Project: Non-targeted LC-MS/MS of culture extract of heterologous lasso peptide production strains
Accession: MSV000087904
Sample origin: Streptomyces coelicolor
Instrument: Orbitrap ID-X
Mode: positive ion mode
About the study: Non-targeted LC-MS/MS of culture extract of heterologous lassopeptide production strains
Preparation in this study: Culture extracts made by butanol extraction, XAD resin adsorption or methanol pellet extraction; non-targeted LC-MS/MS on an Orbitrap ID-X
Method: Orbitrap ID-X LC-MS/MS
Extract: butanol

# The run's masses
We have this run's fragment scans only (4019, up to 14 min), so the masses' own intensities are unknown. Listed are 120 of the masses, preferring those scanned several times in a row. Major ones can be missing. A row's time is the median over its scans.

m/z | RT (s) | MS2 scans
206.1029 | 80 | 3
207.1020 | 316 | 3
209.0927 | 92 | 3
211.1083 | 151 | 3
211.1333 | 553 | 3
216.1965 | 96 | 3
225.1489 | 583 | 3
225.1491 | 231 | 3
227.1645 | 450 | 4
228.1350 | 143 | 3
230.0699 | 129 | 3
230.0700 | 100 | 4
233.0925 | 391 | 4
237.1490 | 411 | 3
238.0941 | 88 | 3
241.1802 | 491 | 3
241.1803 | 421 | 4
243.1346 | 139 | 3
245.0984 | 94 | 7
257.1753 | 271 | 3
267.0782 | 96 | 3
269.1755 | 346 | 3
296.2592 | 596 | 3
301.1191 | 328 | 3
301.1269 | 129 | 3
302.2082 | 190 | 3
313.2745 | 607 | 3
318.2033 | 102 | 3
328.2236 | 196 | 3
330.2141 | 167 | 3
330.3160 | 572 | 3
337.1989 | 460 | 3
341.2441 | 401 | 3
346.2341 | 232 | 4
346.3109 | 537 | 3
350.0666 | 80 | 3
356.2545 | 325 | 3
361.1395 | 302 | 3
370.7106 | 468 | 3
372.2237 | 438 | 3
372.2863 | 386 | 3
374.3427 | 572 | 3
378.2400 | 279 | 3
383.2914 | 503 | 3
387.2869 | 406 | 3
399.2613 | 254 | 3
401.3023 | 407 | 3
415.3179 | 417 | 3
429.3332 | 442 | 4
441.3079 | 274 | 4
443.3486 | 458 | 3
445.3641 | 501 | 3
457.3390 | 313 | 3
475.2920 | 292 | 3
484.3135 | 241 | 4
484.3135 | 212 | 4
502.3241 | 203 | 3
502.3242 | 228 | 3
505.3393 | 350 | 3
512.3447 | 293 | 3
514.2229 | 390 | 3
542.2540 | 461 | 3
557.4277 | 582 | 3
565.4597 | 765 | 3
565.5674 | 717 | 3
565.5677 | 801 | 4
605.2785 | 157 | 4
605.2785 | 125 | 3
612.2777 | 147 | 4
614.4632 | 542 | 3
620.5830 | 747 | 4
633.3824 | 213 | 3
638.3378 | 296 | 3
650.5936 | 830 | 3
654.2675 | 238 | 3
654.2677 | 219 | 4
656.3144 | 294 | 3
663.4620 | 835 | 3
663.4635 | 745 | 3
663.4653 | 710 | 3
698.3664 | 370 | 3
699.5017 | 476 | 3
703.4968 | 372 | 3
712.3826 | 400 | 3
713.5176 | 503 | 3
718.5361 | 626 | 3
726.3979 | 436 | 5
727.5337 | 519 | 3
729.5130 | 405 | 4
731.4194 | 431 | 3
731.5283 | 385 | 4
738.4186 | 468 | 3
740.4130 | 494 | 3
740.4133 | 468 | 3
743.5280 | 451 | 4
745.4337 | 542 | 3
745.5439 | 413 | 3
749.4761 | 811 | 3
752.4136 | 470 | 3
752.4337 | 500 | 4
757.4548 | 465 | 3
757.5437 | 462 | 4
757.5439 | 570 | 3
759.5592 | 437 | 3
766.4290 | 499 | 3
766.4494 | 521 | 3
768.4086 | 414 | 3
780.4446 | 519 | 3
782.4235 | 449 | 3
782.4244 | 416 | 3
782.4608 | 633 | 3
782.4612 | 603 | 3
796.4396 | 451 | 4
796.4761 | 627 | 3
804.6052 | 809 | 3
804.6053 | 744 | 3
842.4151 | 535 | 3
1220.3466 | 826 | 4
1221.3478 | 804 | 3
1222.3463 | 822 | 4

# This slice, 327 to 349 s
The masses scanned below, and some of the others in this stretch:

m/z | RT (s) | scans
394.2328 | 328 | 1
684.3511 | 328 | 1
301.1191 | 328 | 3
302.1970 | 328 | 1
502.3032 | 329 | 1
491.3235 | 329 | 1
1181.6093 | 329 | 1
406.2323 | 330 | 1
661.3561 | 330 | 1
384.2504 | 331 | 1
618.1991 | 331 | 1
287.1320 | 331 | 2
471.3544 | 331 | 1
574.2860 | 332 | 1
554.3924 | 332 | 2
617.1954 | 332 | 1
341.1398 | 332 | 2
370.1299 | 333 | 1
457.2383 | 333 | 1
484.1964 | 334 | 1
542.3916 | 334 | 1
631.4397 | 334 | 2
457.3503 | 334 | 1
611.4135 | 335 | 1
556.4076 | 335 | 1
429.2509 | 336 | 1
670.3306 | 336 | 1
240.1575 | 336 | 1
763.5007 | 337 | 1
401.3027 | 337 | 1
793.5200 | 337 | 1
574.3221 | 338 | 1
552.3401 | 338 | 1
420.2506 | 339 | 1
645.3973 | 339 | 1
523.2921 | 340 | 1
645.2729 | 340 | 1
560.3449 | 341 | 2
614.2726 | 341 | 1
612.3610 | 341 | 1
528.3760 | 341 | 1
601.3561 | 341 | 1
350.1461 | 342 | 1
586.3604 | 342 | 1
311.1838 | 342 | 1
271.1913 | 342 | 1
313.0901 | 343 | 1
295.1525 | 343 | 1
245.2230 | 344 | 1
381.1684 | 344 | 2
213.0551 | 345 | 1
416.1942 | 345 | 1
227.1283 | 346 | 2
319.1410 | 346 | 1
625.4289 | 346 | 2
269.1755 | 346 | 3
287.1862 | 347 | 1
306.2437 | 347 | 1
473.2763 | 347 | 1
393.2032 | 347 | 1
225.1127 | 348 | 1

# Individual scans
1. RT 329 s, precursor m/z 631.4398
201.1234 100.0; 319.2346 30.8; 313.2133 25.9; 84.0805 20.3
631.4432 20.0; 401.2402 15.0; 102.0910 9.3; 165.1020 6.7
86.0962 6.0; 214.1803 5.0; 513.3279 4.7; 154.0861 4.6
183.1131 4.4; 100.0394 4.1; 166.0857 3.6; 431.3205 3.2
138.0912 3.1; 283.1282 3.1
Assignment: Ion formula probably C30H59N6O8+.
Fragment ions:
- 84.0805 = C5H10N+
- 86.0962 = C5H12N+
- 100.0394 = C4H6NO2+
- 102.0910 = C5H12NO+
- 154.0861 = C8H12NO2+
- 165.1020 = C9H13N2O+
- 183.1131 = C9H15N2O2+
- 201.1234 = C9H17N2O3+
- 214.1803 = C12H24NO2+
- 319.2346 = C14H31N4O4+
- 401.2402 = C18H33N4O6+
- 513.3279 = C25H45N4O7+ (C5H14N2O lost)
- 631.4432 = C30H59N6O8+ precursor

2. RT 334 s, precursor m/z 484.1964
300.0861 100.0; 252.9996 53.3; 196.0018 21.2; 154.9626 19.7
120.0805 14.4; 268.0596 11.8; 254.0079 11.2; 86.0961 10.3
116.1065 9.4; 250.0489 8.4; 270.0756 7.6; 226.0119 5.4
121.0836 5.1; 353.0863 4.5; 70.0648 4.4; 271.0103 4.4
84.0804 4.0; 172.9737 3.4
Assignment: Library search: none. No formula scored well. Low-mass fragments fit 120.0805 C8H10N+, 86.0961 C5H12N+.

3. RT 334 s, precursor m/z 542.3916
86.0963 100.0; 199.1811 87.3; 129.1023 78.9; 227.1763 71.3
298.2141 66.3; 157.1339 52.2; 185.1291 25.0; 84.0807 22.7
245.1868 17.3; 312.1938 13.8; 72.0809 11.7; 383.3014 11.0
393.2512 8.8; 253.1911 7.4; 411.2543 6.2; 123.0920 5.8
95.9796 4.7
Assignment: Likely formula C27H51N5O6 ([M+H]+, ion C27H52N5O6+).
Fragment ions:
- 72.0809 = C4H10N+
- 84.0807 = C5H10N+
- 86.0963 = C5H12N+
- 123.0920 = C7H11N2+
- 129.1023 = C6H13N2O+
- 157.1339 = C8H17N2O+
- 185.1291 = C9H17N2O2+
- 199.1811 = C11H23N2O+
- 227.1763 = C12H23N2O2+
- 245.1868 = C12H25N2O3+
- 253.1911 = C14H25N2O2+
- 312.1938 = C17H28O5+•
- 383.3014 = C20H39N4O3+ (C7H13NO3 lost)

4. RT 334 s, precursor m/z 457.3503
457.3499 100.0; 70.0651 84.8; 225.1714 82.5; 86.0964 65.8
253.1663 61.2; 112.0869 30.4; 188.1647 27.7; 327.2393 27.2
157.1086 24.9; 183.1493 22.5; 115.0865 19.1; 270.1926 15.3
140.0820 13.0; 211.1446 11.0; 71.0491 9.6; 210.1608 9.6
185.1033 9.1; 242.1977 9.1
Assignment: Ion formula probably C22H45N6O4+.
Fragment ions:
- 70.0651 = C4H8N+
- 71.0491 = C4H7O+
- 86.0964 = C5H12N+
- 112.0869 = C5H10N3+
- 115.0865 = C5H11N2O+
- 140.0820 = C6H10N3O+
- 157.1086 = C6H13N4O+
- 183.1493 = C10H19N2O+
- 185.1033 = C7H13N4O2+
- 188.1647 = C10H22NO2+
- 210.1608 = C11H20N3O+
- 211.1446 = C11H19N2O2+
- 225.1714 = C11H21N4O+
- 242.1977 = C11H24N5O+
- 253.1663 = C12H21N4O2+
- 270.1926 = C12H24N5O2+ (C10H21NO2 lost)
- 327.2393 = C16H31N4O3+ (C6H14N2O lost)
- 457.3499 = C22H45N6O4+ precursor

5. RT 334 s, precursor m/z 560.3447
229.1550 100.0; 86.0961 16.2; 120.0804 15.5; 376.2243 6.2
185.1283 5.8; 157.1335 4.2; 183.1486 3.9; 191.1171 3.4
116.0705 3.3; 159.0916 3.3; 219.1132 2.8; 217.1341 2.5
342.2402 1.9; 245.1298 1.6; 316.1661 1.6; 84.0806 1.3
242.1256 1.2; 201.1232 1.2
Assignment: Likely formula C29H45N5O6 ([M+H]+, ion C29H46N5O6+). Class: Polypeptides.
Fragment ions:
- 86.0961 = C5H12N+
- 120.0804 = C8H10N+
- 157.1335 = C8H17N2O+
- 185.1283 = C9H17N2O2+
- 229.1550 = C11H21N2O3+
- 376.2243 = C20H30N3O4+ (C9H16N2O2 lost)

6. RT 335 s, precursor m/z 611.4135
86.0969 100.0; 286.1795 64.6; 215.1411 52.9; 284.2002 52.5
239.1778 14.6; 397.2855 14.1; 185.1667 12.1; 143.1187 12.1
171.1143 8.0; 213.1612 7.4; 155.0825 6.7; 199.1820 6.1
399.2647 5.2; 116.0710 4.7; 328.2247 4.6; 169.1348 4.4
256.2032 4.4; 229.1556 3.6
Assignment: Ion formula probably C30H55N6O7+.
Fragment ions:
- 86.0969 = C5H12N+
- 116.0710 = C5H10NO2+
- 143.1187 = C7H15N2O+
- 155.0825 = C7H11N2O2+
- 215.1411 = C13H17N3+•
- 284.2002 = C19H26NO+
- 286.1795 = C18H24NO2+

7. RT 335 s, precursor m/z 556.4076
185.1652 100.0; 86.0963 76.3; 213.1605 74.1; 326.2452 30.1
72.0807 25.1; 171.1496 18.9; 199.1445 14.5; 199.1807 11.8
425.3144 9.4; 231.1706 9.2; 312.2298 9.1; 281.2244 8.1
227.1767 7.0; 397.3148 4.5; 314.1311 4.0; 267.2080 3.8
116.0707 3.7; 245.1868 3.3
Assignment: Likely formula C28H53N5O6 ([M+H]+, ion C28H54N5O6+).
Fragment ions:
- 72.0807 = C4H10N+
- 86.0963 = C5H12N+
- 171.1496 = C9H19N2O+
- 185.1652 = C10H21N2O+
- 199.1445 = C10H19N2O2+
- 199.1807 = C11H23N2O+
- 213.1605 = C11H21N2O2+
- 231.1706 = C11H23N2O3+

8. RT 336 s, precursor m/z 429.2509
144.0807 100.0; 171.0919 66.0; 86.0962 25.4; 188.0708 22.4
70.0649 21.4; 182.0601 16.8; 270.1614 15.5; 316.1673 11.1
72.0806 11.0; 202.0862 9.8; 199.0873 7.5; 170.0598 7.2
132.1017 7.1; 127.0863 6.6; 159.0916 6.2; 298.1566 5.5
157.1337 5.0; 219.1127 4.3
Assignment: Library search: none. Formula candidates: C23H33N4O4+, score 0.22. Low-mass fragments fit 171.0919 C11H11N2+, 159.0916 C10H11N2+, 144.0807 C10H10N+, 132.1017 C6H14NO2+, 86.0962 C5H12N+, 72.0806 C4H10N+, 70.0649 C4H8N+.

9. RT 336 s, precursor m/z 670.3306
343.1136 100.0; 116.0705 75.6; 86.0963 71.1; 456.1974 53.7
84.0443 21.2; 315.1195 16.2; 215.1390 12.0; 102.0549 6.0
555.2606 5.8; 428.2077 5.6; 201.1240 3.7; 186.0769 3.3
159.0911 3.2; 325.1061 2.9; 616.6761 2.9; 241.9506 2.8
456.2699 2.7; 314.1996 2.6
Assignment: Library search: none. No formula scored well. Low-mass fragments fit 116.0705 C5H10NO2+, 102.0549 C4H8NO2+, 86.0963 C5H12N+, 84.0443 C4H6NO+.

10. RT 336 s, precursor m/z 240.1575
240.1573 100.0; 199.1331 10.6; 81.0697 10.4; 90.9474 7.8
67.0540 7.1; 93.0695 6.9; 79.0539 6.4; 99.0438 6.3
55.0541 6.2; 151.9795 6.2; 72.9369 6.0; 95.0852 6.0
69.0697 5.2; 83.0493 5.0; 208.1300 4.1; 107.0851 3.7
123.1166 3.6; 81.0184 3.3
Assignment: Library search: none. No formula scored well. Mass differences fit CH4O to 208.1300. Low-mass fragments fit 123.1166 C9H15+, 107.0851 C8H11+, 99.0438 C5H7O2+, 95.0852 C7H11+, 93.0695 C7H9+, 81.0697 C6H9+, 79.0539 C6H7+, 69.0697 C5H9+, 67.0540 C5H7+, 55.0541 C4H7+.

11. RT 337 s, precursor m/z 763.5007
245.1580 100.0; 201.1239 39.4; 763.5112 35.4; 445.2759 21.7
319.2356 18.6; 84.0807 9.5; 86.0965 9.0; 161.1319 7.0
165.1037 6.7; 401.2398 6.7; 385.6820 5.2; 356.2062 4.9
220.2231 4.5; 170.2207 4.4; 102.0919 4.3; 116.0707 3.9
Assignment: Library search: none. No formula scored well. Low-mass fragments fit 161.1319 C12H17+, 86.0965 C5H12N+, 84.0807 C5H10N+.

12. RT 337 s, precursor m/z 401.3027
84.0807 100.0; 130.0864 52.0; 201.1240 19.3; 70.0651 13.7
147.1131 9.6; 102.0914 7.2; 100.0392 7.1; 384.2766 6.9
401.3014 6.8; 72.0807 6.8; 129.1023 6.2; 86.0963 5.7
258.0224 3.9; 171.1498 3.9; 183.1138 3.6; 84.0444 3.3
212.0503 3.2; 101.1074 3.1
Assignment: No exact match. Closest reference: FA 14:1 amide of lysine ([M+H]+ 355.2955), shifted by +46.0055 (+CH2O2). So [M+H]+ of C21H40N2O5. The scaffold is a hypothesis.
Fragment ions:
- 70.0651 = C4H8N+
- 84.0444 = C4H6NO+
- 84.0807 = C5H10N+
- 86.0963 = C5H12N+
- 101.1074 = C5H13N2+
- 102.0914 = C5H12NO+
- 129.1023 = C6H13N2O+
- 130.0864 = C6H12NO2+
- 147.1131 = C6H15N2O2+
- 201.1240 = C9H17N2O3+
- 401.3014 = C21H41N2O5+ precursor

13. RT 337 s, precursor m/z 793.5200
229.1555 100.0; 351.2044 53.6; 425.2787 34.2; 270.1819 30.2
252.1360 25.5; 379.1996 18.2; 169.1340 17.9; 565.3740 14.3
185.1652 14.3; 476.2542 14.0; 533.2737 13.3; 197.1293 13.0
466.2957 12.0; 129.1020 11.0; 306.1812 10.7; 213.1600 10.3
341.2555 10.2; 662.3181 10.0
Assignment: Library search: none. No formula scored well. Low-mass fragments fit 169.1340 C9H17N2O+, 129.1020 C6H13N2O+.

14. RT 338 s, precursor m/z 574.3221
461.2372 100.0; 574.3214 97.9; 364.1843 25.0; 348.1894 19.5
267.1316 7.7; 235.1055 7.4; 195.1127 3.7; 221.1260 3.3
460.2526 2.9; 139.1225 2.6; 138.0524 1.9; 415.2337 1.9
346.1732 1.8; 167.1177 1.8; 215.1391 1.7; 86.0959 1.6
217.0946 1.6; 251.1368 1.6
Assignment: The ion is C27H45N5NaO7+. Class: Polypeptides. This ion alone may not settle the call.
Fragment ions:
- 235.1055 = C10H16N2NaO3+
- 267.1316 = C11H20N2NaO4+
- 461.2372 = C21H34N4NaO6+ (C6H11NO lost)
- 574.3214 = C27H45N5NaO7+ precursor

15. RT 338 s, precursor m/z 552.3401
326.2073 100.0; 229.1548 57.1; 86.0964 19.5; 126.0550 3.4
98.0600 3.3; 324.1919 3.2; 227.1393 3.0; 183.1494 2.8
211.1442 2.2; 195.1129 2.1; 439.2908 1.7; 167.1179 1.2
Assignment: The ion is C27H46N5O7+. Class: Polypeptides.
Fragment ions:
- 86.0964 = C5H12N+
- 229.1548 = C11H21N2O3+
- 326.2073 = C16H28N3O4+

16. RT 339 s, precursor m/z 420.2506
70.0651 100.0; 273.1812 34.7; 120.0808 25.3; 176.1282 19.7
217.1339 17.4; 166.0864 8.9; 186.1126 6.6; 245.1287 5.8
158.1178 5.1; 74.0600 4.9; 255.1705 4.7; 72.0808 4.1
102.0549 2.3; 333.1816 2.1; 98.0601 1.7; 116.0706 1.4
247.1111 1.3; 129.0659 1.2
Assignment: Ion formula probably C22H34N3O5+.
Fragment ions:
- 70.0651 = C4H8N+
- 72.0808 = C4H10N+
- 74.0600 = C3H8NO+
- 120.0808 = C8H10N+
- 158.1178 = C8H16NO2+
- 166.0864 = C9H12NO2+
- 176.1282 = C8H18NO3+
- 186.1126 = C9H16NO3+
- 217.1339 = C13H17N2O+
- 245.1287 = C14H17N2O2+ (C8H17NO3 lost)
- 255.1705 = C13H23N2O3+ (C9H11NO2 lost)
- 273.1812 = C13H25N2O4+ (C9H9NO lost)
Possible structures for C22H33N3O5 [M+H]+ (probability):
- CCCCOCC(N)C(=O)N1CCCC1C(=O)NC(Cc1ccccc1)C(=O)OC 0.12
- COC(=O)C(Cc1ccccc1)NC(=O)C1CCCN1C(=O)C(O)C(N)CC(C)C 0.06
- not listed 0.82

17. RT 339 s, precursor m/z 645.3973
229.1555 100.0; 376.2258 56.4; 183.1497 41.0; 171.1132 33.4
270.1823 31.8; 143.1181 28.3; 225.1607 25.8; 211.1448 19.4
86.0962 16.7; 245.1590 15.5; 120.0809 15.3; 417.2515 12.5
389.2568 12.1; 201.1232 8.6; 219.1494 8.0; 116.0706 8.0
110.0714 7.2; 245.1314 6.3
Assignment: Ion formula probably C33H53N6O7+.
Fragment ions:
- 86.0962 = C5H12N+
- 110.0714 = C5H8N3+
- 116.0706 = C5H10NO2+
- 120.0809 = C8H10N+
- 143.1181 = C7H15N2O+
- 171.1132 = C8H15N2O2+
- 183.1497 = C10H19N2O+
- 201.1232 = C9H17N2O3+
- 211.1448 = C11H19N2O2+
- 219.1494 = C13H19N2O+
- 225.1607 = C12H21N2O2+
- 229.1555 = C11H21N2O3+
Possible structures for C33H52N6O7 [M+H]+ (probability):
- CC(C)CC1NC(=O)C(C(C)C)NC(=O)C(CCCCN)NC(=O)C(C(C)C)OC(=O)C(Cc2ccccc2)NC(=O)CNC1=O (in silico) 0.14
- not listed 0.86

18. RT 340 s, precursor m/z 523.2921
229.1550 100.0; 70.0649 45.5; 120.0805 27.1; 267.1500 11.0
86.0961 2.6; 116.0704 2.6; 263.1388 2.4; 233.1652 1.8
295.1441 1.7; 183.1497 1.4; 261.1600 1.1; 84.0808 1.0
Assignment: The ion is C29H39N4O5+.
Fragment ions:
- 70.0649 = C4H8N+
- 120.0805 = C8H10N+
- 229.1550 = C11H21N2O3+
- 267.1500 = C17H19N2O+

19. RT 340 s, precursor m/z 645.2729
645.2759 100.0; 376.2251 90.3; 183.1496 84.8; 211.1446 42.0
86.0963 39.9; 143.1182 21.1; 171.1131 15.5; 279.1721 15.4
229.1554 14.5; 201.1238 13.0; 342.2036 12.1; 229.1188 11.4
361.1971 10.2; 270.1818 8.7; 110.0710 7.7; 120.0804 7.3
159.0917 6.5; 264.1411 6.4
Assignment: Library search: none. No formula scored well. Low-mass fragments fit 171.1131 C8H15N2O2+, 159.0917 C10H11N2+, 143.1182 C7H15N2O+, 120.0804 C8H10N+, 110.0710 C5H8N3+, 86.0963 C5H12N+.

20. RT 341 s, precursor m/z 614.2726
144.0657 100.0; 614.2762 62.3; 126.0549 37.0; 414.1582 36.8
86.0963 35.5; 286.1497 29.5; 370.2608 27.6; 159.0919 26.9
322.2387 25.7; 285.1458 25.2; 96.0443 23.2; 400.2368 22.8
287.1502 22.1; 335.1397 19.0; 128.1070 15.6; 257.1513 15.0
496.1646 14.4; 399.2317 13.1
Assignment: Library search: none. No formula scored well. Low-mass fragments fit 159.0919 C10H11N2+, 144.0657 C6H10NO3+, 128.1070 C7H14NO+, 126.0549 C6H8NO2+, 96.0443 C5H6NO+, 86.0963 C5H12N+.

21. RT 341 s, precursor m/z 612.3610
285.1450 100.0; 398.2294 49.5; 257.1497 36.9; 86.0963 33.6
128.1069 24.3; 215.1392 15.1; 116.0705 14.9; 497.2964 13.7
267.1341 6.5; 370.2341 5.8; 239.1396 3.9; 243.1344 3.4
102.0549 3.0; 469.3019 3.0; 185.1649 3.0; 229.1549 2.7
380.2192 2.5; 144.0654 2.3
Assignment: Likely formula C29H49N5O9 ([M+H]+, ion C29H50N5O9+). Class: Carboxylic acids and derivatives.
Fragment ions:
- 86.0963 = C5H12N+
- 116.0705 = C5H10NO2+
- 128.1069 = C7H14NO+
- 215.1392 = C10H19N2O3+
- 257.1497 = C12H21N2O4+
- 267.1341 = C13H19N2O4+
- 285.1450 = C13H21N2O5+
- 370.2341 = C18H32N3O5+
- 398.2294 = C19H32N3O6+
- 497.2964 = C24H41N4O7+ (C5H9NO2 lost)

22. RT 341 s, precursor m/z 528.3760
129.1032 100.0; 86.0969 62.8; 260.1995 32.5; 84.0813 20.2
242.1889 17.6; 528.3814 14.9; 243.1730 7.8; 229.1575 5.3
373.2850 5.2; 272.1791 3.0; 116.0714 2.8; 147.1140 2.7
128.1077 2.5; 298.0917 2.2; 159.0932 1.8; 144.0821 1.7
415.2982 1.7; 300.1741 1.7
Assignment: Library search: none. No formula scored well. Low-mass fragments fit 86.0969 C5H12N+, 84.0813 C5H10N+.

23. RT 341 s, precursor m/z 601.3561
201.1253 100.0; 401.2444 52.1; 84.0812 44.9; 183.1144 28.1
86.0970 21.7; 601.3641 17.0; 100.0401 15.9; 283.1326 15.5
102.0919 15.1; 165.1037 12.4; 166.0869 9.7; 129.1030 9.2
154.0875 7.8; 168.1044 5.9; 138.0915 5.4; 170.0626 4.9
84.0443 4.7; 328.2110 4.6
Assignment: deferrioxamine E, O=C1CCC(O)=NCCCCCN(O)C(=O)CCC(O)=NCCCCCN(O)C(=O)CCC(O)=NCCCCCN1O or a close isomer (C27H48N6O9, [M+H]+). Class: Macrolactams.
Fragment ions:
- 84.0443 = C4H6NO+
- 84.0812 = C5H10N+
- 86.0970 = C5H12N+
- 100.0401 = C4H6NO2+
- 102.0919 = C5H12NO+
- 129.1030 = C6H13N2O+
- 138.0915 = C8H12NO+
- 166.0869 = C9H12NO2+
- 201.1253 = C12H15N3+•
- 283.1326 = C18H19O3+
Possible structures for C27H48N6O9 [M+H]+ (probability):
- deferrioxamine E, O=C1CCC(O)=NCCCCCN(O)C(=O)CCC(O)=NCCCCCN(O)C(=O)CCC(O)=NCCCCCN1O 0.47
- not listed 0.53

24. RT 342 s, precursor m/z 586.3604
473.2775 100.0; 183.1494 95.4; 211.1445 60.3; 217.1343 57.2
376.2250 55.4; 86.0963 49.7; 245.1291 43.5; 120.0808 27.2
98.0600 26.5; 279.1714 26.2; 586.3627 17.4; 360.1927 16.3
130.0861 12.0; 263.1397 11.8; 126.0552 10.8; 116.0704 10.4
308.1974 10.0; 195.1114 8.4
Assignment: Likely formula C31H47N5O6 ([M+H]+, ion C31H48N5O6+). Class: Polypeptides.
Fragment ions:
- 86.0963 = C5H12N+
- 98.0600 = C5H8NO+
- 116.0704 = C5H10NO2+
- 120.0808 = C8H10N+
- 126.0552 = C6H8NO2+
- 130.0861 = C6H12NO2+
- 183.1494 = C10H19N2O+
- 211.1445 = C11H19N2O2+
- 217.1343 = C13H17N2O+
- 245.1291 = C14H17N2O2+
- 263.1397 = C14H19N2O3+
- 279.1714 = C15H23N2O3+
- 308.1974 = C16H26N3O3+
- 360.1927 = C19H26N3O4+
- 586.3627 = C31H48N5O6+ precursor
Possible structures for C31H47N5O6 [M+H]+ (probability):
- CCC(C)C(N)C(=O)N1CCCC1C(=O)N1CCCC1C(=O)NC(CC(C)C)C(=O)NC(Cc1ccccc1)C(=O)O (in silico) 0.08
- CC(C)CC(N)C(=O)N1CCCC1C(=O)N1CCCC1C(=O)NC(CC(C)C)C(=O)NC(Cc1ccccc1)C(=O)O (in silico) 0.05
- not listed 0.87

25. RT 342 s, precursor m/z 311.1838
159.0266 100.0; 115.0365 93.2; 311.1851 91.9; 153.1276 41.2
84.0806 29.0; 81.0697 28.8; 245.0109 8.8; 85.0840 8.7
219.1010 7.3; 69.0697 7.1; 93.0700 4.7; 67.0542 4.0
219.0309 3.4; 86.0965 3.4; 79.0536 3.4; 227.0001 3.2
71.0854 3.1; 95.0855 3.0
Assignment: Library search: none. No formula scored well. Low-mass fragments fit 153.1276 C10H17O+, 84.0806 C5H10N+, 81.0697 C6H9+, 69.0697 C5H9+.

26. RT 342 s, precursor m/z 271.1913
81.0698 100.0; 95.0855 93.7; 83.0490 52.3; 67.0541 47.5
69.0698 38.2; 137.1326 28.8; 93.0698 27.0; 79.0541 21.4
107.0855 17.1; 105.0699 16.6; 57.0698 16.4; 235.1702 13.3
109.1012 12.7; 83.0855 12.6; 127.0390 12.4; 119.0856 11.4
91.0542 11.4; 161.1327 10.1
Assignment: Likely formula C15H26O4 ([M+H]+, ion C15H27O4+).
Fragment ions:
- 57.0698 = C4H9+
- 67.0541 = C5H7+
- 69.0698 = C5H9+
- 79.0541 = C6H7+ (C9H20O4 lost)
- 81.0698 = C6H9+ (C9H18O4 lost)
- 83.0490 = C5H7O+ (C10H20O3 lost)
- 83.0855 = C6H11+ (C9H16O4 lost)
- 91.0542 = C7H7+
- 93.0698 = C7H9+ (C8H18O4 lost)
- 95.0855 = C7H11+ (C8H16O4 lost)
- 105.0699 = C8H9+
- 107.0855 = C8H11+ (C7H16O4 lost)
- 109.1012 = C8H13+ (C7H14O4 lost)
- 119.0856 = C9H11+
- 127.0390 = C6H7O3+ (C9H20O lost)
- 137.1326 = C10H17+ (C5H10O4 lost)
- 161.1327 = C12H17+
- 235.1702 = C15H23O2+ (2 H2O lost)

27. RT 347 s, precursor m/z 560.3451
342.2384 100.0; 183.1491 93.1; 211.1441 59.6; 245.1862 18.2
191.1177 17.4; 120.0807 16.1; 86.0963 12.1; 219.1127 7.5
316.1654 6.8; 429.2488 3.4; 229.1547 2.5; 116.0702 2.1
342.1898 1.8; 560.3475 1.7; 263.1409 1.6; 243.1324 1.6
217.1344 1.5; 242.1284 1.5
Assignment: Likely formula C29H45N5O6 ([M+H]+, ion C29H46N5O6+). Class: Polypeptides.
Fragment ions:
- 86.0963 = C5H12N+
- 120.0807 = C8H10N+
- 183.1491 = C10H19N2O+
- 191.1177 = C11H15N2O+
- 211.1441 = C11H19N2O2+
- 219.1127 = C12H15N2O2+
- 245.1862 = C12H25N2O3+
- 316.1654 = C17H22N3O3+
- 342.2384 = C17H32N3O4+
- 560.3475 = C29H46N5O6+ precursor

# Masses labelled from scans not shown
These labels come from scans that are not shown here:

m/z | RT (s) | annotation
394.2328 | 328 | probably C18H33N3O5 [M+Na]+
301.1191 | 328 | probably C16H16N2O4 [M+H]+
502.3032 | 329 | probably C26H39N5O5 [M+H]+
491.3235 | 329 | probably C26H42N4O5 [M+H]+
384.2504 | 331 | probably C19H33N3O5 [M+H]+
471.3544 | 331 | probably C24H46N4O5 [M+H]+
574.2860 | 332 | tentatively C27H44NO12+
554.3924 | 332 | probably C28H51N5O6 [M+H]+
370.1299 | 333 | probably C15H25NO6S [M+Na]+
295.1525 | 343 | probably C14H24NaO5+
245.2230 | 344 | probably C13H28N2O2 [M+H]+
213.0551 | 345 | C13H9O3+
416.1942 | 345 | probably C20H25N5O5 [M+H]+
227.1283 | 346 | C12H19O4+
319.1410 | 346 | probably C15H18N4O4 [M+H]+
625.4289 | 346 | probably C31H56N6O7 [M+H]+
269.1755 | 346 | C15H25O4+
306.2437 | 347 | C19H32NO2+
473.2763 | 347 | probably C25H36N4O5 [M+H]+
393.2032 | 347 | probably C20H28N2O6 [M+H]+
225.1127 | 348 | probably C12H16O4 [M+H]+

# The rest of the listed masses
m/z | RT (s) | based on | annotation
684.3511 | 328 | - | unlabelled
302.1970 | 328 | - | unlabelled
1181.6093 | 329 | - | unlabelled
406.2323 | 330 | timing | probably [M+Na]+ of the molecule that gives 384.2504 (C19H33N3O5)
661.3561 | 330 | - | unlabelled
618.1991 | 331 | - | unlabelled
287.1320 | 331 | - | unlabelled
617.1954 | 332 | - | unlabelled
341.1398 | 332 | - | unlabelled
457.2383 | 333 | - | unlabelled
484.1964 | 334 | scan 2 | unlabelled
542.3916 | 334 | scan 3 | probably C27H51N5O6 [M+H]+
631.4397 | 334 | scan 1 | tentatively C30H59N6O8+
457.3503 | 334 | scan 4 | tentatively C22H45N6O4+
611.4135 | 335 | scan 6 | tentatively C30H55N6O7+
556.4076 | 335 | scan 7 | probably C28H53N5O6 [M+H]+
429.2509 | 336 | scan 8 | unlabelled
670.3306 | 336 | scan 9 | unlabelled
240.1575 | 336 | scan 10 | unlabelled
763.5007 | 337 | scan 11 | unlabelled
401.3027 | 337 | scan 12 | probably C21H40N2O5 [M+H]+
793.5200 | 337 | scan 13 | unlabelled
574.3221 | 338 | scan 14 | probably C27H45N5NaO7+
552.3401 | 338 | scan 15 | C27H46N5O7+
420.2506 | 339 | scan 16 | tentatively C22H34N3O5+
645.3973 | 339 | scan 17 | tentatively C33H53N6O7+
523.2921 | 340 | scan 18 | C29H39N4O5+
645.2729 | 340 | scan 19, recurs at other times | unlabelled (perhaps background, or a peak's tail)
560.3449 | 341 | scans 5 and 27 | probably C29H45N5O6 [M+H]+
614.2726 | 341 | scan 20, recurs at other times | unlabelled (perhaps background, or a peak's tail)
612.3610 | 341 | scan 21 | probably C29H49N5O9 [M+H]+
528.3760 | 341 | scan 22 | unlabelled
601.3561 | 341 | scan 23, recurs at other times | deferrioxamine E or an isomer, C27H48N6O9 [M+H]+ (perhaps background, or a peak's tail)
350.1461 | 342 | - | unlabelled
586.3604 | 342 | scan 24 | probably C31H47N5O6 [M+H]+
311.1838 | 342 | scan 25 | unlabelled
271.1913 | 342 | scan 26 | probably C15H26O4 [M+H]+
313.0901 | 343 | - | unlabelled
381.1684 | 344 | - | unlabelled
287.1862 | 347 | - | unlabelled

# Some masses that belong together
- At 331 s, 2 masses probably come from one molecule, C19H33N3O5: 384.2504 [M+H]+ and 406.2323 [M+Na]+.